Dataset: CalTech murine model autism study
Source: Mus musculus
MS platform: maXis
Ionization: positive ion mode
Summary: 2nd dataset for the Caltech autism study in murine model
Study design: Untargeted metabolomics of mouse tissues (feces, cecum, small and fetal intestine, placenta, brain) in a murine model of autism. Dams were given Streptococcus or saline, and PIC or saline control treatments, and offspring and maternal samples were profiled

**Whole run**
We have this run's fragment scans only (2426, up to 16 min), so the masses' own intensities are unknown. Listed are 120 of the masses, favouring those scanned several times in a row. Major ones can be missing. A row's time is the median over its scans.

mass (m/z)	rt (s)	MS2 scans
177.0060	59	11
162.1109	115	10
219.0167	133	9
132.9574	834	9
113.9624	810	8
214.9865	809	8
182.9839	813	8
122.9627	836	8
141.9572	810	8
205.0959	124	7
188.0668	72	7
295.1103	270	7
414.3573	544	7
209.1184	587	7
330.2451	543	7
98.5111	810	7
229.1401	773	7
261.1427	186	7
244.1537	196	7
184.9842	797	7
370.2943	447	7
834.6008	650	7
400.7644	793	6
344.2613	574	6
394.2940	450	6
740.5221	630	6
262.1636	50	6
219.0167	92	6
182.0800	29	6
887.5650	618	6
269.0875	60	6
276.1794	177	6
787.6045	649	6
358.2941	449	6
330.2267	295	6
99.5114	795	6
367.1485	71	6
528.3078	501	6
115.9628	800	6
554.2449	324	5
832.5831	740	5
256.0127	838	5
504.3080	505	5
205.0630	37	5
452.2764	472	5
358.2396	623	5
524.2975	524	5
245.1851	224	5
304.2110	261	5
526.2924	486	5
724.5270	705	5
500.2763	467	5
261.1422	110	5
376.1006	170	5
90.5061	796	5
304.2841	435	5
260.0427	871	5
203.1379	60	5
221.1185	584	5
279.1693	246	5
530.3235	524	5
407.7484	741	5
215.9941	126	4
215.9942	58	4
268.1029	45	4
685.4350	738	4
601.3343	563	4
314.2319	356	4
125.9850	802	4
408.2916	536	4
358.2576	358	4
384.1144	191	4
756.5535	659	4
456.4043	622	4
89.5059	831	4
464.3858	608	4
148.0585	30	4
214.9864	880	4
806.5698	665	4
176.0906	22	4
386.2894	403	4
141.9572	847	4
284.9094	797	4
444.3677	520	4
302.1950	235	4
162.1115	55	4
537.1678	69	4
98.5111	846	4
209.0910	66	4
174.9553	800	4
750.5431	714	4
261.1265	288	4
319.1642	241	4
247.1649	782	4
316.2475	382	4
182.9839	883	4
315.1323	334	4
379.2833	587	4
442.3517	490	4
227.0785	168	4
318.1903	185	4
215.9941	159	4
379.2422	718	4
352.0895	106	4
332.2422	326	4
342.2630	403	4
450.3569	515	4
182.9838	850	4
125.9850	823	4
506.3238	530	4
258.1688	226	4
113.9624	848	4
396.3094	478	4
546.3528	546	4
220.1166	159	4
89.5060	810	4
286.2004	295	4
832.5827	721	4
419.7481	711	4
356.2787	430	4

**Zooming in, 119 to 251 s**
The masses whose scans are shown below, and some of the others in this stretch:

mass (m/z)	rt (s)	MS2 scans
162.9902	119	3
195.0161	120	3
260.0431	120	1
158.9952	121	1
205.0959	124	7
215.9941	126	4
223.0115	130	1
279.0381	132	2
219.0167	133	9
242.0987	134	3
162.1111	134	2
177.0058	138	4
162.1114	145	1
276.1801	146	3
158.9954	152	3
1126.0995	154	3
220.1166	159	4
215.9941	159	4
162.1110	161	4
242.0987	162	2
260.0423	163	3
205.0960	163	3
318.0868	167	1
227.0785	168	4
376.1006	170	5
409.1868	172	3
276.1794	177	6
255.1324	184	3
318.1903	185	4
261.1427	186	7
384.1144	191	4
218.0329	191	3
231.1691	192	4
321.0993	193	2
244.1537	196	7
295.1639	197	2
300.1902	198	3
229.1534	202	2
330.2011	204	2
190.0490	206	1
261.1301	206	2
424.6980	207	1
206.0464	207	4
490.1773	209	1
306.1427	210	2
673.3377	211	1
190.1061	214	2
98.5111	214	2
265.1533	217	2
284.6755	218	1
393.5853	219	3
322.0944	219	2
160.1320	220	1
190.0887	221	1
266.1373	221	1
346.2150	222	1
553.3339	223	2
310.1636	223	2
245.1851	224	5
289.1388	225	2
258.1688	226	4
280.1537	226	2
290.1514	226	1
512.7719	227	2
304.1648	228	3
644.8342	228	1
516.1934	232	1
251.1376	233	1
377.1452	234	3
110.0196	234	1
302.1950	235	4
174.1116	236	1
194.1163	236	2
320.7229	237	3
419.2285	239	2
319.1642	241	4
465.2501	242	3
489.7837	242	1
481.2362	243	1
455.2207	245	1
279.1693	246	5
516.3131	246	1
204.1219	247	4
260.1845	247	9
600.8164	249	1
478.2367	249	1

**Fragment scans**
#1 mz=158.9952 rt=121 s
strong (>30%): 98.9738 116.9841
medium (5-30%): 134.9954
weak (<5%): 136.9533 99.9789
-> Likely inorganic or metal-containing ion.

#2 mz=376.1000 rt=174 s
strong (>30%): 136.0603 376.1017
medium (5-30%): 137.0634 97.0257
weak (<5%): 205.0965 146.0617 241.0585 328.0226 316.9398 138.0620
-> Likely formula C12H18N5O7P ([M+H]+, ion C12H19N5O7P+). Class: Purine nucleotides.
Candidates for C12H18N5O7P [M+H]+, with the chance of each: CCOP(=O)(O)OCC1OC(n2cnc3c(N)ncnc32)C(O)C1O, p=26% | none of these, p=74%

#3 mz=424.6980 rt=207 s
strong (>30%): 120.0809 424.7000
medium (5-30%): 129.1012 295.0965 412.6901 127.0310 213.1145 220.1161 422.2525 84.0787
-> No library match. No confident formula. Low-mass fragments fit 120.0809 C8H10N+. Commonly read as 120.0809 (phenylalanine immonium), though other structures fit.

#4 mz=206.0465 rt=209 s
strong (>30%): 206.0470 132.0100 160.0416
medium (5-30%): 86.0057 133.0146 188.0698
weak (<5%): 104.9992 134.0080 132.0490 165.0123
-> Likely formula C7H11NO4S ([M+H]+, ion C7H12NO4S+). Class: Carboxylic acids and derivatives.
Peak assignments: m/z 206.0470 C7H12NO4S+ (precursor) | m/z 160.0416 C6H10NO2S+ (CH2O2 lost) | m/z 132.0100 C4H6NO2S+ (C3H6O2 lost) | m/z 104.9992 C3H5O2S+ | m/z 86.0057 C3H4NS+
Candidates for C7H11NO4S [M+H]+, with the chance of each: 2-ethoxycarbonyl-1,3-thiazolidine-4-carboxylic acid, CCOC(=O)C1NC(C(=O)O)CS1, p=18% | CC(C(=O)O)C1NC(C(=O)O)CS1 (in silico), p=9% | none of these, p=73%

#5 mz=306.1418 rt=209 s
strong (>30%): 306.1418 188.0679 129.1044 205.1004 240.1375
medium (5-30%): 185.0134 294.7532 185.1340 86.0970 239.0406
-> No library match. No confident formula. Low-mass fragments fit 86.0970 C5H12N+. Commonly read as 86.0970 (leucine or isoleucine immonium), though other structures fit.

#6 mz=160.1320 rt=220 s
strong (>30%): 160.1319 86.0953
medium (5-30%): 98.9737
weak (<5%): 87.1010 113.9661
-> Composition C8H18NO2+; not identified further.
Peak assignments: m/z 160.1319 C8H18NO2+ (precursor) | m/z 86.0953 C5H12N+ (C3H6O2 lost)

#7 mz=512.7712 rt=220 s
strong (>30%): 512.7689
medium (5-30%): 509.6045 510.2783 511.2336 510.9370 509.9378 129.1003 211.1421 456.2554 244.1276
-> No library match. No confident formula.

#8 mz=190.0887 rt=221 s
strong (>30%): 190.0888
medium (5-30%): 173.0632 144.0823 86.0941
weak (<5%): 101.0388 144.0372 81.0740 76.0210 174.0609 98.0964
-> Likely formula C8H15NO2S ([M+H]+, ion C8H16NO2S+).
Peak assignments: m/z 190.0888 C8H16NO2S+ (precursor) | m/z 173.0632 C8H13O2S+ (NH3 lost) | m/z 144.0823 C7H14NS+ (CH2O2 lost) | m/z 101.0388 C8H5+ | m/z 98.0964 C6H12N+ (C2H4O2S lost) | m/z 76.0210 C2H6NS+

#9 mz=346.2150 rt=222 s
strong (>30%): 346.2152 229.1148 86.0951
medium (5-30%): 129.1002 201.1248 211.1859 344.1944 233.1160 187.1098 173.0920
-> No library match. No confident formula. Low-mass fragments fit 86.0951 C5H12N+. Commonly read as 86.0951 (leucine or isoleucine immonium), though other structures fit.

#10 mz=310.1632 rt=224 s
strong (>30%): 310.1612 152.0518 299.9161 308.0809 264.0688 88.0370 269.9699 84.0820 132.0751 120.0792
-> Best ion formula, uncertain: C16H24NO5+. This scan alone may not settle the call. Much of the strong signal is not assigned to this ion.

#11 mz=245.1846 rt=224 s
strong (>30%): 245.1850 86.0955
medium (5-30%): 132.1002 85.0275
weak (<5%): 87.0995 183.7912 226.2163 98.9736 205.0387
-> Likely formula C12H24N2O3 ([M+H]+, ion C12H25N2O3+). Class: Carboxylic acids and derivatives. This scan alone may not settle the call.
Peak assignments: m/z 245.1850 C12H25N2O3+ (precursor) | m/z 132.1002 C6H14NO2+ | m/z 86.0955 C5H12N+ | m/z 85.0275 C4H5O2+
Candidates for C12H24N2O3 [M+H]+, with the chance of each: Leucylleucine, CC(C)CC(N)C(=O)NC(CC(C)C)C(=O)O, p=7% | H-Leu-Ile-OH, CCC(C)C(NC(=O)C(N)CC(C)C)C(=O)O, p=5% | none of these, p=88%

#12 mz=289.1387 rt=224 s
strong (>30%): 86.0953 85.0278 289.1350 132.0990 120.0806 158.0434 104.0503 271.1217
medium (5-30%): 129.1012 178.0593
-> Composition C12H21N2O6+; not identified further. This scan alone may not settle the call.

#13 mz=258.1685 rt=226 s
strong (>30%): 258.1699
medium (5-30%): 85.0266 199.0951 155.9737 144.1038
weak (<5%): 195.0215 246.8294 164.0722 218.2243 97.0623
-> Best ion formula, uncertain: C13H24NO4+.

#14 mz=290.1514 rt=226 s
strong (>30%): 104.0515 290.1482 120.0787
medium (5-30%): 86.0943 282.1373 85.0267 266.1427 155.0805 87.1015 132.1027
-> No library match. No confident formula.

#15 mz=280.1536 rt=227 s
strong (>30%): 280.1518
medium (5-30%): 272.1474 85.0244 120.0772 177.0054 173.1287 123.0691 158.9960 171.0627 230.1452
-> Best ion formula, uncertain: C13H23NNaO4+. This ion alone may not settle the call.

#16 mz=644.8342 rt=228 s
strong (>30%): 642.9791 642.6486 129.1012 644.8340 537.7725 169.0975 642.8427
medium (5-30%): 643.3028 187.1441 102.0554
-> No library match. No confident formula. Low-mass fragments fit 102.0554 C4H8NO2+.

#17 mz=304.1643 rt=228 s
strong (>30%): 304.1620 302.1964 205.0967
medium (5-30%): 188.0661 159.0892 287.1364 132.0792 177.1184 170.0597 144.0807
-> Best ion formula, uncertain: C16H22N3O3+.

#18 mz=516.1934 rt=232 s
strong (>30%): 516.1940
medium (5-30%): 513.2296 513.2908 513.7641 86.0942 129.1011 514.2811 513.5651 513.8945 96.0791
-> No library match. No confident formula.

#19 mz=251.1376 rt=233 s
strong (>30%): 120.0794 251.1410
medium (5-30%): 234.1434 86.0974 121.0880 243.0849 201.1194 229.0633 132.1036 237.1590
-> Best ion formula, uncertain: C13H19N2O3+.
Peak assignments: m/z 121.0880 C8H11N+• | m/z 120.0794 C8H10N+

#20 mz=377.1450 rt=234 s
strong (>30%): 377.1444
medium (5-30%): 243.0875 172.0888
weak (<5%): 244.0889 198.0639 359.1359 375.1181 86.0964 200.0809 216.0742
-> Tentatively Riboflavin, Cc1cc2nc3c(=O)[nH]c(=O)nc-3n(CC(O)C(O)C(O)CO)c2cc1C (C17H20N4O6, [M+H]+). Class: Pteridines and derivatives.
Peak assignments: m/z 377.1444 C17H21N4O6+ (precursor) | m/z 216.0742 C11H10N3O2+ | m/z 200.0809 C11H10N3O+ | m/z 198.0639 C11H8N3O+ | m/z 86.0964 C5H12N+
Candidates for C17H20N4O6 [M+H]+, with the chance of each: Riboflavin, Cc1cc2nc3c(=O)[nH]c(=O)nc-3n(CC(O)C(O)C(O)CO)c2cc1C, p=57% | none of these, p=43%

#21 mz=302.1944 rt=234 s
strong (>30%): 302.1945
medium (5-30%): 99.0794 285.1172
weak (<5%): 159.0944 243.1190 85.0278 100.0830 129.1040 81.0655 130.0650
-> Best ion formula, uncertain: C15H28NO5+.

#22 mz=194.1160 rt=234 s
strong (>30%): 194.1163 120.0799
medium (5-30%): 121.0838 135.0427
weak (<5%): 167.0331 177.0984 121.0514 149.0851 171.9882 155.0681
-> Likely formula C11H15NO2 ([M+H]+, ion C11H16NO2+). This scan alone may not settle the call.
Peak assignments: m/z 194.1163 C11H16NO2+ (precursor) | m/z 135.0427 C8H7O2+ (C3H9N lost) | m/z 120.0799 C8H10N+ (C3H6O2 lost)

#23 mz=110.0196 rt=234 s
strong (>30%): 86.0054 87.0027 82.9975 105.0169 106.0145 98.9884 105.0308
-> Likely inorganic or metal-containing ion. This scan alone may not settle the call.

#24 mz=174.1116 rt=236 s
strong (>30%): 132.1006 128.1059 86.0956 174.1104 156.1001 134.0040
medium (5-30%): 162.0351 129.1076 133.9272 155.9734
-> Likely formula C8H15NO3 ([M+H]+, ion C8H16NO3+). Class: Carboxylic acids and derivatives.
Peak assignments: m/z 174.1104 C8H16NO3+ (precursor) | m/z 156.1001 C8H14NO2+ (H2O lost) | m/z 132.1006 C6H14NO2+ (C2H2O lost) | m/z 128.1059 C7H14NO+ (CH2O2 lost) | m/z 86.0956 C5H12N+ (C3H4O3 lost)
Candidates for C8H15NO3 [M+H]+, with the chance of each: N-acetyl-l-leucine, CC(=O)NC(CC(C)C)C(=O)O, p=26% | N-Acetyl-allo-isoleucine, CCC(C)C(NC(C)=O)C(=O)O, p=12% | none of these, p=62%

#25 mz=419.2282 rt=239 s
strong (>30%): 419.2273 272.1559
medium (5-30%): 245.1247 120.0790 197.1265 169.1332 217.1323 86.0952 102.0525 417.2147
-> Best ion formula, uncertain: C21H31N4O5+.
Peak assignments: m/z 419.2273 C21H31N4O5+ (precursor) | m/z 217.1323 C13H17N2O+ | m/z 197.1265 C10H17N2O2+ | m/z 169.1332 C9H17N2O+ | m/z 120.0790 C8H10N+ | m/z 86.0952 C5H12N+

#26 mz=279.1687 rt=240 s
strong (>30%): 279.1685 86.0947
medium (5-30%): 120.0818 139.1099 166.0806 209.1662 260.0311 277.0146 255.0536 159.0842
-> Likely formula C15H22N2O3 ([M+H]+, ion C15H23N2O3+). Class: Carboxylic acids and derivatives.
Peak assignments: m/z 279.1685 C15H23N2O3+ (precursor) | m/z 139.1099 C9H15O+ | m/z 86.0947 C5H12N+
Candidates for C15H22N2O3 [M+H]+, with the chance of each: H-Leu-Phe-OH, CC(C)CC(N)C(=O)NC(Cc1ccccc1)C(=O)O, p=14% | H-Ile-Phe, CCC(C)C(N)C(=O)NC(Cc1ccccc1)C(=O)O, p=10% | none of these, p=76%

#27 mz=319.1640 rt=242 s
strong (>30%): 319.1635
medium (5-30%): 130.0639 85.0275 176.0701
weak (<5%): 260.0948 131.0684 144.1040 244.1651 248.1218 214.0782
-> Tentatively C[N+](C)(C)CC(CC(=O)[O-])OC(=O)Cc1c[nH]c2ccccc12 (C17H22N2O4, [M+H]+). Class: Indoles and derivatives.
Peak assignments: m/z 319.1635 C17H23N2O4+ (precursor) | m/z 176.0701 C10H10NO2+ | m/z 130.0639 C9H8N+ | m/z 85.0275 C4H5O2+
Candidates for C17H22N2O4 [M+H]+, with the chance of each: C[N+](C)(C)CC(CC(=O)[O-])OC(=O)Cc1c[nH]c2ccccc12, p=61% | none of these, p=39%

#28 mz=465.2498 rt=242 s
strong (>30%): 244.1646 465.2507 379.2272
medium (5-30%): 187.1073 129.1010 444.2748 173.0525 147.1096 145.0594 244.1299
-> Best ion formula, uncertain: C26H33N4O4+. This spectrum alone may not be enough to confirm it.
Peak assignments: m/z 465.2507 C26H33N4O4+ (precursor) | m/z 244.1646 C11H22N3O3+ | m/z 187.1073 C8H15N2O3+ | m/z 145.0594 C5H9N2O3+ | m/z 129.1010 C6H13N2O+
Candidates for C26H32N4O4 [M+H]+, with the chance of each: CCC(C)C(NC(=O)C(N)Cc1ccccc1)C(=O)NC(Cc1c[nH]c2ccccc12)C(=O)O, p=22% | none of these, p=78%

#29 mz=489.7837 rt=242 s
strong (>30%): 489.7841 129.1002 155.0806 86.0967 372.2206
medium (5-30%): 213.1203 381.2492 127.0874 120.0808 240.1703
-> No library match. No confident formula. Low-mass fragments fit 120.0808 C8H10N+, 86.0967 C5H12N+. Commonly read as 120.0808 (phenylalanine immonium), though other structures fit.

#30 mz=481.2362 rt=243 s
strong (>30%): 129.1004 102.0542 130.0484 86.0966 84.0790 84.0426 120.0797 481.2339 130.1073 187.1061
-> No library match. No confident formula. Low-mass fragments fit 120.0797 C8H10N+, 102.0542 C4H8NO2+, 86.0966 C5H12N+. Commonly read as 120.0797 (phenylalanine immonium), 86.0966 (leucine or isoleucine immonium), though other structures fit.

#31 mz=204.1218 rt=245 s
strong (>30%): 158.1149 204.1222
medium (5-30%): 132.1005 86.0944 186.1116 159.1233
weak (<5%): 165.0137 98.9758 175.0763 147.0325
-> Composition C9H18NO4+; not identified further. This scan alone may not settle the call.

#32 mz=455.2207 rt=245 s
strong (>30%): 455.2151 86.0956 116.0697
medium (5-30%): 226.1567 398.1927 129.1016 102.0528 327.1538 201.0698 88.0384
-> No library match. No confident formula. Low-mass fragments fit 116.0697 C5H10NO2+, 88.0384 C3H6NO2+, 86.0956 C5H12N+. Commonly read as 86.0956 (leucine or isoleucine immonium), though other structures fit.

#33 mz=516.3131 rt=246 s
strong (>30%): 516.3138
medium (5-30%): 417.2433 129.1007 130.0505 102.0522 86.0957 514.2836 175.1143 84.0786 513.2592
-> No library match. No confident formula. Low-mass fragments fit 86.0957 C5H12N+. Commonly read as 86.0957 (leucine or isoleucine immonium), though other structures fit.

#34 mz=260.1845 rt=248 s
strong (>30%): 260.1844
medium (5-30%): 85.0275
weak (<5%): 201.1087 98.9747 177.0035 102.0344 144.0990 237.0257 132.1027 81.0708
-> Composition C13H26NO4+; not identified further. Class: Fatty Acyls.
Peak assignments: m/z 260.1844 C13H26NO4+ (precursor) | m/z 85.0275 C4H5O2+

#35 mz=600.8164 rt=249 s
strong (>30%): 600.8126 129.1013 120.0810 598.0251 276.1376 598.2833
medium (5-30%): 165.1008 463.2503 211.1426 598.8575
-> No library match. No confident formula. Low-mass fragments fit 120.0810 C8H10N+. Commonly read as 120.0810 (phenylalanine immonium), though other structures fit.

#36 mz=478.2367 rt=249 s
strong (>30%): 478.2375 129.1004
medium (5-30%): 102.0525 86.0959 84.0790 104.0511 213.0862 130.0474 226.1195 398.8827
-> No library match. No confident formula. Low-mass fragments fit 86.0959 C5H12N+, 84.0790 C5H10N+. Commonly read as 86.0959 (leucine or isoleucine immonium), 84.0790 (lysine or pipecolate immonium), though other structures fit.

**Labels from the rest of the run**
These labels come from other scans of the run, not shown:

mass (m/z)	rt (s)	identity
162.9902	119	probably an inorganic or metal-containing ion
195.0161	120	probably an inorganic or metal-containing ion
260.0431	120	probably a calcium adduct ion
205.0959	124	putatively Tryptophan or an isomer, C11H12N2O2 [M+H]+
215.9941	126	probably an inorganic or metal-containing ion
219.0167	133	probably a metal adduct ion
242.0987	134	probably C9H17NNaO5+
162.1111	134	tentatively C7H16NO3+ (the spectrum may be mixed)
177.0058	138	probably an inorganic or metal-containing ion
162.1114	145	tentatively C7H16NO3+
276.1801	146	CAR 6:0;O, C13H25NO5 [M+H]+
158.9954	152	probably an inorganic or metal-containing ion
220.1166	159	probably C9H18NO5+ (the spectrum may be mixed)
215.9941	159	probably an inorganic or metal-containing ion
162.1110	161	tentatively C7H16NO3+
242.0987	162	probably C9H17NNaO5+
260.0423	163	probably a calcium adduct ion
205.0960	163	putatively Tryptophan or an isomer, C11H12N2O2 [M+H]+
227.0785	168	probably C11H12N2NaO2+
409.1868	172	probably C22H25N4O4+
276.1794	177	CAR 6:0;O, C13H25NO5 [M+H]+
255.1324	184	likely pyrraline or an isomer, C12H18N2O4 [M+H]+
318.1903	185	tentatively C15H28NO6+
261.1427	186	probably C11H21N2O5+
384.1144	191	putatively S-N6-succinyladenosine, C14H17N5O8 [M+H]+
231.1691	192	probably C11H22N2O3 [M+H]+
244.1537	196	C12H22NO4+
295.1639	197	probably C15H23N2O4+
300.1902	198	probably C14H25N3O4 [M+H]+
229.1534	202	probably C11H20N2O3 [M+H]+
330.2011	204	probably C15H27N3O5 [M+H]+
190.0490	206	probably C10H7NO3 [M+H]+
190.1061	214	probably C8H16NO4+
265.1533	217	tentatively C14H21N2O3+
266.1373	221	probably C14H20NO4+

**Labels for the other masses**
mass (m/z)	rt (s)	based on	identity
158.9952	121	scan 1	probably an inorganic or metal-containing ion
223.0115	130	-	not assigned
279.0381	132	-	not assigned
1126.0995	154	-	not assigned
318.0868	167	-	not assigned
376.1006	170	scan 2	probably C12H18N5O7P [M+H]+
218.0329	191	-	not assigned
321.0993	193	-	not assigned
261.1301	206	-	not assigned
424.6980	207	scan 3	not assigned
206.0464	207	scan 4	probably C7H11NO4S [M+H]+
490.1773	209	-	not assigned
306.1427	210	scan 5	not assigned
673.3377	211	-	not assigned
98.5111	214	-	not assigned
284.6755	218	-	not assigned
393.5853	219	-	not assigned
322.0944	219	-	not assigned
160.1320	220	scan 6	C8H18NO2+
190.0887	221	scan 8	probably C8H15NO2S [M+H]+
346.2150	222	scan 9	not assigned
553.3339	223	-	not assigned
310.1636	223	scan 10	tentatively C16H24NO5+ (the spectrum may be mixed)
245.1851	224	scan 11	probably C12H24N2O3 [M+H]+
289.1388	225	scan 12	probably C12H21N2O6+
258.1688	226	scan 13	tentatively C13H24NO4+
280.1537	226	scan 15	tentatively C13H23NNaO4+
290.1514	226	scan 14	not assigned
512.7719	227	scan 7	not assigned
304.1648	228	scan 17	tentatively C16H22N3O3+
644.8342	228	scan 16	not assigned
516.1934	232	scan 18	not assigned
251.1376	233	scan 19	tentatively C13H19N2O3+
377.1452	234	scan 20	tentatively Riboflavin, C17H20N4O6 [M+H]+
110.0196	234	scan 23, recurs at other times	probably an inorganic or metal-containing ion (perhaps background, or a peak's tail)
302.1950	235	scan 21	tentatively C15H28NO5+
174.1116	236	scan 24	probably C8H15NO3 [M+H]+
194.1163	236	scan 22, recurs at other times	probably C11H15NO2 [M+H]+ (perhaps background, or a peak's tail)
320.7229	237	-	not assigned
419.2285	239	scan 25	tentatively C21H31N4O5+
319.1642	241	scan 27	tentatively C[N+](C)(C)CC(CC(=O)[O-])OC(=O)Cc1c[nH]c2ccccc12, C17H22N2O4 [M+H]+
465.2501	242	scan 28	tentatively C26H33N4O4+
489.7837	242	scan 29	not assigned
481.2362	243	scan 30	not assigned
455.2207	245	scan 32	not assigned
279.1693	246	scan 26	probably C15H22N2O3 [M+H]+
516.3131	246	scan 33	not assigned
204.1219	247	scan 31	probably C9H18NO4+
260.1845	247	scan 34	C13H26NO4+
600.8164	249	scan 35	not assigned
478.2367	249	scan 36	not assigned